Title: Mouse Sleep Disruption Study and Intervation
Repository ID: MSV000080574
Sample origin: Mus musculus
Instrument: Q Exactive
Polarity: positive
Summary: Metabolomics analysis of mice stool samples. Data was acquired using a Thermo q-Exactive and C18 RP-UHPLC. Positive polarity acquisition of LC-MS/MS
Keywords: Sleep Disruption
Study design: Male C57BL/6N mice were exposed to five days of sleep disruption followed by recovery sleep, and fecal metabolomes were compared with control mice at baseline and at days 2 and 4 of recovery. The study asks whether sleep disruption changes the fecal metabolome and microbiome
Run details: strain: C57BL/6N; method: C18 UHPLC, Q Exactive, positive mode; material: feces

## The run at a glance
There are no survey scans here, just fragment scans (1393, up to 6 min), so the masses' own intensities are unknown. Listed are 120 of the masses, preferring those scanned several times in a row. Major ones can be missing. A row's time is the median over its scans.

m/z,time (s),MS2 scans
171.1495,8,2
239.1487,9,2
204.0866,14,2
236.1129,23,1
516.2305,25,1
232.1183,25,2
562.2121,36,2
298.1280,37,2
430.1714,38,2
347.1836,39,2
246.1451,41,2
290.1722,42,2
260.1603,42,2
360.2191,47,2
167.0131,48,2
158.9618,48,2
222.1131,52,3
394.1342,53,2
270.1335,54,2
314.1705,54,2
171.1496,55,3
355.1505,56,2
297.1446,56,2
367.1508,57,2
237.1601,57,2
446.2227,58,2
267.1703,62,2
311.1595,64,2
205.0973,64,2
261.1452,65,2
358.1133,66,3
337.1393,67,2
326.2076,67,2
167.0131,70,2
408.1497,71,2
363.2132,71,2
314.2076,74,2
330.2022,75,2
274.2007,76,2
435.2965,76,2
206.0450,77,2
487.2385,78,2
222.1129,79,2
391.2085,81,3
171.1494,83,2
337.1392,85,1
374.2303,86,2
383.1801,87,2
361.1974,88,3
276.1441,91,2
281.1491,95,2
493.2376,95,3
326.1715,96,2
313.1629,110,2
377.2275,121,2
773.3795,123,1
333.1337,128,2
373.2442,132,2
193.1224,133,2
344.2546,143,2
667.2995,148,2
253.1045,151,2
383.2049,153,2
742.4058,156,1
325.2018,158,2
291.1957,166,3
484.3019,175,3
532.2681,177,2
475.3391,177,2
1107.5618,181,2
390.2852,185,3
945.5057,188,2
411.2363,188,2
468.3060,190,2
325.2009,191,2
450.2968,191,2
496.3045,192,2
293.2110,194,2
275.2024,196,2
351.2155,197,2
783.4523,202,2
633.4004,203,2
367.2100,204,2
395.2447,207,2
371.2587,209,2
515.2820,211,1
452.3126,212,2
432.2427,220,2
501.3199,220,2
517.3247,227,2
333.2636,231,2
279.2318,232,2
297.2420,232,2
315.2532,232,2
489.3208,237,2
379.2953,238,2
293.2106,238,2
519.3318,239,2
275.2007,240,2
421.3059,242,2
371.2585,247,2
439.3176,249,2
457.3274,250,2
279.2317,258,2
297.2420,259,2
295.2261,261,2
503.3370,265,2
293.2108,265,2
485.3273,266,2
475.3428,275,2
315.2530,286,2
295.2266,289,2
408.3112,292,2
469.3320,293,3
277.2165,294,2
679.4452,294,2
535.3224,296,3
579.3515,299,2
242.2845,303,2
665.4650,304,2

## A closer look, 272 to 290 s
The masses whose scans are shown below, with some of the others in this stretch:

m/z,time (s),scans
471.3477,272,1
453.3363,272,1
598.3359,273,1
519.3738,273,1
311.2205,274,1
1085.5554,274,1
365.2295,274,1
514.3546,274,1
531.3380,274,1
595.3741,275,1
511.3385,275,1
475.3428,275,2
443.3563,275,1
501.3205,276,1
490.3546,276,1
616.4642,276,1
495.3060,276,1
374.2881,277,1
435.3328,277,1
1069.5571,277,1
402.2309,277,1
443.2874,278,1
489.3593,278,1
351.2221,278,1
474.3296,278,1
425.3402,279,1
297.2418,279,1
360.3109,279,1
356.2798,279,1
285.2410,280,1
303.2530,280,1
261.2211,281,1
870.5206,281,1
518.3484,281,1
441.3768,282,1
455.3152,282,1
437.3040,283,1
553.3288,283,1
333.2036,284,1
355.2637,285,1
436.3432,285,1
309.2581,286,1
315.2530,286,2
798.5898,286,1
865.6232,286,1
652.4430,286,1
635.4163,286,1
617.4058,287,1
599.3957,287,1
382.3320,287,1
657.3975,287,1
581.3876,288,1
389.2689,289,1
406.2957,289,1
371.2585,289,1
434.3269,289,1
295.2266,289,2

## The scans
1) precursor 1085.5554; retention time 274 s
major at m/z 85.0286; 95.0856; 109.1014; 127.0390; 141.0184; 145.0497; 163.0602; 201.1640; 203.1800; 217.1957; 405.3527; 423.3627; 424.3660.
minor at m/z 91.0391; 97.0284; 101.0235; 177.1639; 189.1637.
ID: Fragments: 423.3627 C30H47O+, 145.0497 C6H9O4+, 141.0184 C6H5O4+, 127.0390 C6H7O3+, 95.0856 C7H11+, 85.0286 C4H5O2+. The ion is C54H85O22+.

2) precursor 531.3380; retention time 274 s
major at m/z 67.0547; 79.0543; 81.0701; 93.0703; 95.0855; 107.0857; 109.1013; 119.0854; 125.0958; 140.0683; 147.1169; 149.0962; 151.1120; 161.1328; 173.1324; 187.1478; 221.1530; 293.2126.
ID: Low-mass fragments fit 119.0854 C9H11+, 107.0857 C8H11+, 95.0855 C7H11+, 81.0701 C6H9+, 67.0547 C5H7+.

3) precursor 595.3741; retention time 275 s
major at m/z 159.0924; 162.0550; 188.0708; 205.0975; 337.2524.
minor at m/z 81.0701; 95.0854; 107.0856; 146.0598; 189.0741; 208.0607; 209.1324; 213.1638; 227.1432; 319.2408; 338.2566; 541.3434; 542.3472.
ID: Characteristic ions: 159.0924 tryptophan immonium. Formula C35H50N2O6, ion [M+H]+. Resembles Trp-CA (CC(CCC(=O)NC(Cc1c[nH]c2ccccc12)C(=O)O)C1CCC2C3C(O)CC4CC(O)CCC4(C)C3CC(O)C12C) but not peak for peak; possibly an isomer. Could also be Trp-bMCA (CC(CCC(=O)NC(Cc1c[nH]c2ccccc12)C(=O)O)C1CCC2C3C(O)C(O)C4CC(O)CCC4(C)C3CCC12C).

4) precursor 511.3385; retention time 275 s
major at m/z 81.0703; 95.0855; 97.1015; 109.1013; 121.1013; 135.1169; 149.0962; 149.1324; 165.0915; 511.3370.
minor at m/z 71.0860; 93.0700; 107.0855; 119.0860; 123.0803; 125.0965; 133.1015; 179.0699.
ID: The ion is C30H48NaO5+. Class: Prenol lipids. Another ion of the same compound would help confirm this.

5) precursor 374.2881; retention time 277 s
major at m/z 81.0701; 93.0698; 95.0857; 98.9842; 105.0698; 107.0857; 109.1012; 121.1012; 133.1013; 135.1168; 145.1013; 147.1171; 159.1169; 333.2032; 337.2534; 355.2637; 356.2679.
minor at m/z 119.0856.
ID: Best ion formula, uncertain: C20H40NO5+. Another ion of the same compound would help confirm this.

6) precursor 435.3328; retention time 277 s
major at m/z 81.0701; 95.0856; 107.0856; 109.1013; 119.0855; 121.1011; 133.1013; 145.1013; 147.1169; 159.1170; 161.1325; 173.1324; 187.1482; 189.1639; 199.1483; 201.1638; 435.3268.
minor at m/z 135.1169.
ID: Candidate ion formulas, none certain: C23H47O7+ 0.57; C24H43N4O3+ 0.41. If right, neutral C23H46O7, [M+H]+. Assuming C23H47O7+: peaks explained: 201.1638 C15H21+, 189.1639 C14H21+.

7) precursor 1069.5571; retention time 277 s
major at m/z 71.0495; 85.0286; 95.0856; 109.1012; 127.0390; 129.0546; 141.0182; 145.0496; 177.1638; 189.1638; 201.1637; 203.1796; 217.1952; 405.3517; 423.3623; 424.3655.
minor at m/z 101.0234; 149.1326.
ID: Assigned ions: 423.3623 C30H47O+, 145.0496 C6H9O4+, 85.0286 C4H5O2+. Likely Soyasaponin bg, CC1=C(O)C(=O)CC(OC2CC(C)(C)CC3C4=CCC5C6(C)CCC(OC7OC(C(=O)O)C(O)C(O)C7OC7OC(CO)C(O)C(O)C7OC7OC(C)C(O)C(O)C7O)C(C)(CO)C6CCC5(C)C4(C)CCC23C)O1 or a close isomer (C54H84O21, [M+H]+).
Possible structures (probability):
  Soyasaponin bg, CC1=C(O)C(=O)CC(OC2CC(C)(C)CC3C4=CCC5C6(C)CCC(OC7OC(C(=O)O)C(O)C(O)C7OC7OC(CO)C(O)C(O)C7OC7OC(C)C(O)C(O)C7O)C(C)(CO)C6CCC5(C)C4(C)CCC23C)O1 as [M+H]+ 21%
  Primulic acid, CC1OC(OC2C(OC3CCC4(C)C(CCC5(C)C4CC=C4C6CC(C)(C)CCC6(CO)C(O)CC45C)C3(C)C)OC(C(=O)O)C(OC3OC(COC4OC(CO)C(O)C(O)C4O)C(O)C(O)C3O)C2O)C(O)C(O)C1O as [M+H-2H2O]+ 3%
  other 76%

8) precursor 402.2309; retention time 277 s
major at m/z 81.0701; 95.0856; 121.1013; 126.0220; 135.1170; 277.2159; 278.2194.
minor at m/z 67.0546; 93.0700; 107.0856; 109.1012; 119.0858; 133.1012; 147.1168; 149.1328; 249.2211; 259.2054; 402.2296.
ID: Fragment formulas: 277.2159 C18H29O2+, 126.0220 C2H8NO3S+. Tentatively the lipid FA 18:3;O amide of taurine (C20H35NO5S, [M+H]+).

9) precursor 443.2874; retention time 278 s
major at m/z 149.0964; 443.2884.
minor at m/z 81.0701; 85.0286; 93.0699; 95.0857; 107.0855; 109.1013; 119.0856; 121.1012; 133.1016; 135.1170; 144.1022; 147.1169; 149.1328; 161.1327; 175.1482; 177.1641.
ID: Candidate ion formulas, none certain: C21H39N4O6+ 0.09. Low-mass fragments fit 149.0964 C10H13O+, 109.1013 C8H13+, 107.0855 C8H11+, 95.0857 C7H11+, 85.0286 C4H5O2+.

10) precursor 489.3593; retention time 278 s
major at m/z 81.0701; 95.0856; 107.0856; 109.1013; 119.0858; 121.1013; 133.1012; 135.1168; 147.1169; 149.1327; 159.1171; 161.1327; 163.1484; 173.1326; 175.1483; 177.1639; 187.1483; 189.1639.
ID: Assigned product ions: 177.1639 C13H21+, 109.1013 C8H13+, 107.0856 C8H11+, 95.0856 C7H11+. Level 3: related to the [M+H]+ ion of Betulonic acid, C=C(C)C1CCC2(C(=O)O)CCC3(C)C(CCC4C5(C)CCC(=O)C(C)(C)C5CCC43C)C12, with +H2O2 (+34.0055 Da). Likely C30H48O5, observed as [M+H]+. Suggests two hydroxyls across a double bond. The scaffold is a hypothesis.

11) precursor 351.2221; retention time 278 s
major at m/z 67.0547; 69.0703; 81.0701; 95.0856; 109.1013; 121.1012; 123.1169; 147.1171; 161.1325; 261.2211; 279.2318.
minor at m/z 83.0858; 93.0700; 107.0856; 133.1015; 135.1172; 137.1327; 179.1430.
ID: Low-mass fragments fit 123.1169 C9H15+, 109.1013 C8H13+, 95.0856 C7H11+, 81.0701 C6H9+, 67.0547 C5H7+.

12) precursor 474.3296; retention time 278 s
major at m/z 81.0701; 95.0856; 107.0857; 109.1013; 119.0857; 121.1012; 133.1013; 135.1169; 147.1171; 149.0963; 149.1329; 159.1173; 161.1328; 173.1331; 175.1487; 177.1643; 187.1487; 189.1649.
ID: Ion C29H45O5+, likely [M+H]+ of C29H44O5; structure open. What was isolated is the M+1 isotope of that ion.

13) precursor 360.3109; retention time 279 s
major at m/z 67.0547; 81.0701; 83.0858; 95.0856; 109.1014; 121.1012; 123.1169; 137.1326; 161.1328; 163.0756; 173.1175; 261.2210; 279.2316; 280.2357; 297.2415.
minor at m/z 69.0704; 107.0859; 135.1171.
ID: Fragments: 279.2316 C18H31O2+, 95.0856 C7H11+, 81.0701 C6H9+. Ion C20H42NO4+, likely [M+NH4]+ of C20H38O4; structure open.

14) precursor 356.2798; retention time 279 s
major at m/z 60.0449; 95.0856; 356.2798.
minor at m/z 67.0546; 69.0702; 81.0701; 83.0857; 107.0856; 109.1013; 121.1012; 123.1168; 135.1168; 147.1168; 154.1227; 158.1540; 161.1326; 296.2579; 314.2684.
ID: Fragment formulas: 95.0856 C7H11+, 60.0449 C2H6NO+. The ion is C20H38NO4+.

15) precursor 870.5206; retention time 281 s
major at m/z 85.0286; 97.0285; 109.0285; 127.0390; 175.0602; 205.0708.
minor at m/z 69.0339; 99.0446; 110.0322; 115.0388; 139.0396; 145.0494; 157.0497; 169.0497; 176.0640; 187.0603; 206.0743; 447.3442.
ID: Peaks explained: 205.0708 C8H13O6+, 175.0602 C7H11O5+. Ion C45H76NO15+, likely [M+NH4]+ of C45H72O15; structure open. Class: Prenol lipids.

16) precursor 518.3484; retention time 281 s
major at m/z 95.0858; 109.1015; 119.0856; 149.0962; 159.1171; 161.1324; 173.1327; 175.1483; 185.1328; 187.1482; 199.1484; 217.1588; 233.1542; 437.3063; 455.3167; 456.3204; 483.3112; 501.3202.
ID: Fragment formulas: 455.3167 C29H43O4+, 149.0962 C10H13O+. The ion is C30H48NO6+.

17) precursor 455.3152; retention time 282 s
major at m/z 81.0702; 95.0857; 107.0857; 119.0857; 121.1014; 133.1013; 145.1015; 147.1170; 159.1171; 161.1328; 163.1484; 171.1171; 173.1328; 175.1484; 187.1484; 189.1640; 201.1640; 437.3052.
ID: Peaks explained: 187.1484 C14H19+, 159.1171 C12H15+, 95.0857 C7H11+. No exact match. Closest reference: terpestacin, CC1=CCC2(C)C(=O)C(O)=C(C(C)CO)C2CC=C(C)C(O)CCC(C)=CCC1 ([M+H-H2O]+ 385.2737), shifted by +70.0419 (+C4H6O). Ion formula C29H43O4+. The formula is firmer than the structure.

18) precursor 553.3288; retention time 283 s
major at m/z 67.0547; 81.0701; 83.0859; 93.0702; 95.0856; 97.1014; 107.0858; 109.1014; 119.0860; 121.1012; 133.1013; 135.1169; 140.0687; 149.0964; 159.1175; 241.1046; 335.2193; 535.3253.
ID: Low-mass fragments fit 109.1014 C8H13+, 107.0858 C8H11+, 97.1014 C7H13+, 95.0856 C7H11+, 81.0701 C6H9+.

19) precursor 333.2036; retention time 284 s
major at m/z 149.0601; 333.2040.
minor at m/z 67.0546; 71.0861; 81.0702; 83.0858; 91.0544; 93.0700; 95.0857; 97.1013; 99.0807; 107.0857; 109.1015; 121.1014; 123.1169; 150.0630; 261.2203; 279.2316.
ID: Fragments: 149.0601 C9H9O2+, 109.1015 C8H13+, 95.0857 C7H11+, 81.0702 C6H9+, 71.0861 C5H11+, 67.0546 C5H7+. Best ion formula, uncertain: C18H30NaO4+.

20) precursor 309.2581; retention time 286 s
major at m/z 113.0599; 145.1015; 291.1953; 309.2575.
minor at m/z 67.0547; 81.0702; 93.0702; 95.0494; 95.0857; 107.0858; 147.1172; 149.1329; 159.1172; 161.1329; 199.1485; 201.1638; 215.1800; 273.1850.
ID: The ion is C23H33+. Possibly formed in the source.

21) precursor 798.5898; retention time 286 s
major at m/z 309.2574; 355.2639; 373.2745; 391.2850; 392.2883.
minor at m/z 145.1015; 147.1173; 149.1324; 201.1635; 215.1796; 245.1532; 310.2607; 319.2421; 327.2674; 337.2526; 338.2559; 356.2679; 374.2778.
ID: Likely 12-Ketolithocholic acid, CC(CCC(=O)O)C1CCC2C3CCC4CC(O)CCC4(C)C3CC(=O)C12C or a close isomer (C24H38O4, [2M+NH4]+). Class: Steroids and steroid derivatives. Another ion of the same compound would help confirm this.

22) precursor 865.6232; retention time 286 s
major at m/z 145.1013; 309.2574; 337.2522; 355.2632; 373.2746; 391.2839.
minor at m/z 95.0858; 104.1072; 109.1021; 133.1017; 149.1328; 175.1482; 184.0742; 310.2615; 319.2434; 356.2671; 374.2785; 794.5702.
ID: Low-mass fragments fit 149.1328 C11H17+, 145.1013 C11H13+, 109.1021 C8H13+, 104.1072 C5H14NO+, 95.0858 C7H11+.

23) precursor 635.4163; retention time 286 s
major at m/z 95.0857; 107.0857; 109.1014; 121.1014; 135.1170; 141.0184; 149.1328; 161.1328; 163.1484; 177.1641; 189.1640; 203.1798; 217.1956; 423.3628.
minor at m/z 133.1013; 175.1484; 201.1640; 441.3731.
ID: Assigned ions: 141.0184 C6H5O4+, 109.1014 C8H13+, 95.0857 C7H11+. Ion C36H59O9+, likely [M+H]+ of C36H58O9; structure open.
Possible structures for C36H58O9 [M+H]+ (probability):
  soyasapogenol B 3-O-beta-glucuronide, CC1(C)CC(O)C2(C)CCC3(C)C(=CCC4C5(C)CCC(OC6OC(C(=O)O)C(O)C(O)C6O)C(C)(CO)C5CCC43C)C2C1 17%
  other 83%

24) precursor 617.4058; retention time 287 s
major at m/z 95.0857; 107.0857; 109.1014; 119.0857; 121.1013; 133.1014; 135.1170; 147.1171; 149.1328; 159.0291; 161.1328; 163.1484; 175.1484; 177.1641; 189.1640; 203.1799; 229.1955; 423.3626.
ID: Appears at about the same time as scan 23, and together they fit one molecule, C36H58O9, as [M+H]+ there and [M+H-H2O]+ here. The ion is then C36H57O8+.

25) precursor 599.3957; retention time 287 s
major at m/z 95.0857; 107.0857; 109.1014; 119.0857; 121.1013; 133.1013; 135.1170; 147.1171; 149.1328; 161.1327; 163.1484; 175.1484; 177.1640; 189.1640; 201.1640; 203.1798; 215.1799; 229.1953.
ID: Appears at about the same time as scan 23, and together they fit one molecule, C36H58O9, as [M+H]+ there and [M+H-2H2O]+ here. Fragment formulas: 203.1798 C15H23+, 135.1170 C10H15+, 109.1014 C8H13+, 95.0857 C7H11+. [M+H-2H2O]+ of C36H58O9; a weak lead is soyasapogenol B 3-O-beta-glucuronide, CC1(C)CC(O)C2(C)CCC3(C)C(=CCC4C5(C)CCC(OC6OC(C(=O)O)C(O)C(O)C6O)C(C)(CO)C5CCC43C)C2C1 or something close to it.
Possible structures for C36H58O9 [M+H-2H2O]+ (probability):
  soyasapogenol B 3-O-beta-glucuronide, CC1(C)CC(O)C2(C)CCC3(C)C(=CCC4C5(C)CCC(OC6OC(C(=O)O)C(O)C(O)C6O)C(C)(CO)C5CCC43C)C2C1 24%
  other 76%

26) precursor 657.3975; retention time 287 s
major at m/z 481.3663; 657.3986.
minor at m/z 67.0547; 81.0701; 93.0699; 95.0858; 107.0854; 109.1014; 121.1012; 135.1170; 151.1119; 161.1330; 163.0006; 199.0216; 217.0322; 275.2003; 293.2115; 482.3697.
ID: Elutes with scan 23, and together they fit one molecule, C36H58O9, as [M+H]+ there and [M+Na]+ here. The ion is then C36H58NaO9+.
Possible structures for C36H58O9 [M+Na]+ (probability):
  soyasapogenol B 3-O-beta-glucuronide, CC1(C)CC(O)C2(C)CCC3(C)C(=CCC4C5(C)CCC(OC6OC(C(=O)O)C(O)C(O)C6O)C(C)(CO)C5CCC43C)C2C1 15%
  other 85%

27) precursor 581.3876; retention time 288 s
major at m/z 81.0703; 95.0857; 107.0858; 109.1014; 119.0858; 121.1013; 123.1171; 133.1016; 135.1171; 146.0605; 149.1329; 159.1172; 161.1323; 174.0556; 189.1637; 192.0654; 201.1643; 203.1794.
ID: Peaks explained: 133.1016 C10H13+, 109.1014 C8H13+, 95.0857 C7H11+, 81.0703 C6H9+. Best ion formula, uncertain: C36H53O6+.

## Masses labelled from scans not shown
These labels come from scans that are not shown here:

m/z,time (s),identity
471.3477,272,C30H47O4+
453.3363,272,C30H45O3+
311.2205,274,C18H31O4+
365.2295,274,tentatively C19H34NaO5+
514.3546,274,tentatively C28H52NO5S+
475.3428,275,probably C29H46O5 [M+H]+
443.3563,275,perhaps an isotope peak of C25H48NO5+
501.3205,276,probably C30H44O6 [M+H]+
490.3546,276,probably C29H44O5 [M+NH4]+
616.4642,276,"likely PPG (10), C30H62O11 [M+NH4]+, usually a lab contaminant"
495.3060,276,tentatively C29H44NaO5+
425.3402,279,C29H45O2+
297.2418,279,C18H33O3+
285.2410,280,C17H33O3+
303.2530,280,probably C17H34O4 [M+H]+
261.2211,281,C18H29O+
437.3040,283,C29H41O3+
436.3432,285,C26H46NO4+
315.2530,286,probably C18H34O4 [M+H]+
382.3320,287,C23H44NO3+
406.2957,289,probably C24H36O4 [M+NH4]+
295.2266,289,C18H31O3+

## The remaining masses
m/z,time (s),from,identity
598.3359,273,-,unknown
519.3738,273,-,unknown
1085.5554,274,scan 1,C54H85O22+
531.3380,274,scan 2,unknown
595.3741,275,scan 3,"tentatively Trp-CA or an isomer, C35H50N2O6 [M+H]+"
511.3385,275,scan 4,probably C30H48NaO5+
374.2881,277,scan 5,tentatively C20H40NO5+
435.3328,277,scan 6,unknown
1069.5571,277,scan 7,"likely Soyasaponin bg or an isomer, C54H84O21 [M+H]+"
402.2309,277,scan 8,"tentatively FA 18:3;O amide of taurine, C20H35NO5S [M+H]+"
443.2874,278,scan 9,unknown
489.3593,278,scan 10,probably C30H48O5 [M+H]+
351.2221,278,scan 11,unknown
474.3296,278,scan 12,perhaps an isotope peak of C29H45O5+
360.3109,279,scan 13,probably C20H38O4 [M+NH4]+
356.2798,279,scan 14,C20H38NO4+
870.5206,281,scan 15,probably C45H72O15 [M+NH4]+
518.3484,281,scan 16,C30H48NO6+
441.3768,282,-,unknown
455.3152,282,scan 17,C29H43O4+
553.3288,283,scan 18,unknown
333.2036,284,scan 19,tentatively C18H30NaO4+
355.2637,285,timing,probably [M+H-2H2O]+ of the molecule that gives 798.5898 (likely 12-Ketolithocholic acid or an isomer)
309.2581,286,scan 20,probably C23H33+
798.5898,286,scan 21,"likely 12-Ketolithocholic acid or an isomer, C24H38O4 [2M+NH4]+"
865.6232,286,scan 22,unknown
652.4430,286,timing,probably [M+NH4]+ of the molecule that gives 599.3957 (tentatively soyasapogenol B 3-O-beta-glucuronide or an isomer)
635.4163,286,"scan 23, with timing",probably [M+H]+ of the molecule that gives 599.3957 (tentatively soyasapogenol B 3-O-beta-glucuronide or an isomer)
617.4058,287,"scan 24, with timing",probably [M+H-H2O]+ of the molecule that gives 599.3957 (tentatively soyasapogenol B 3-O-beta-glucuronide or an isomer)
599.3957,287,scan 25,"tentatively soyasapogenol B 3-O-beta-glucuronide or an isomer, C36H58O9 [M+H-2H2O]+"
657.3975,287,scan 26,probably C36H58O9 [M+Na]+
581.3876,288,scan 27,tentatively C36H53O6+
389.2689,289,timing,probably [M+H]+ of the molecule that gives 406.2957 (C24H36O4)
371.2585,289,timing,probably [M+H-H2O]+ of the molecule that gives 406.2957 (C24H36O4)
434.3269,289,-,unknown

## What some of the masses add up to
- At 286 s, 2 masses probably come from one molecule, likely 12-Ketolithocholic acid or an isomer (C24H38O4): 798.5898 [2M+NH4]+ and 355.2637 [M+H-2H2O]+.
- At 287 s, 4 masses probably come from one molecule, tentatively soyasapogenol B 3-O-beta-glucuronide or an isomer (C36H58O9): 599.3957 [M+H-2H2O]+, 635.4163 [M+H]+, 652.4430 [M+NH4]+ and 617.4058 [M+H-H2O]+.
- At 289 s, 3 masses probably come from one molecule, C24H36O4: 406.2957 [M+NH4]+, 389.2689 [M+H]+ and 371.2585 [M+H-H2O]+.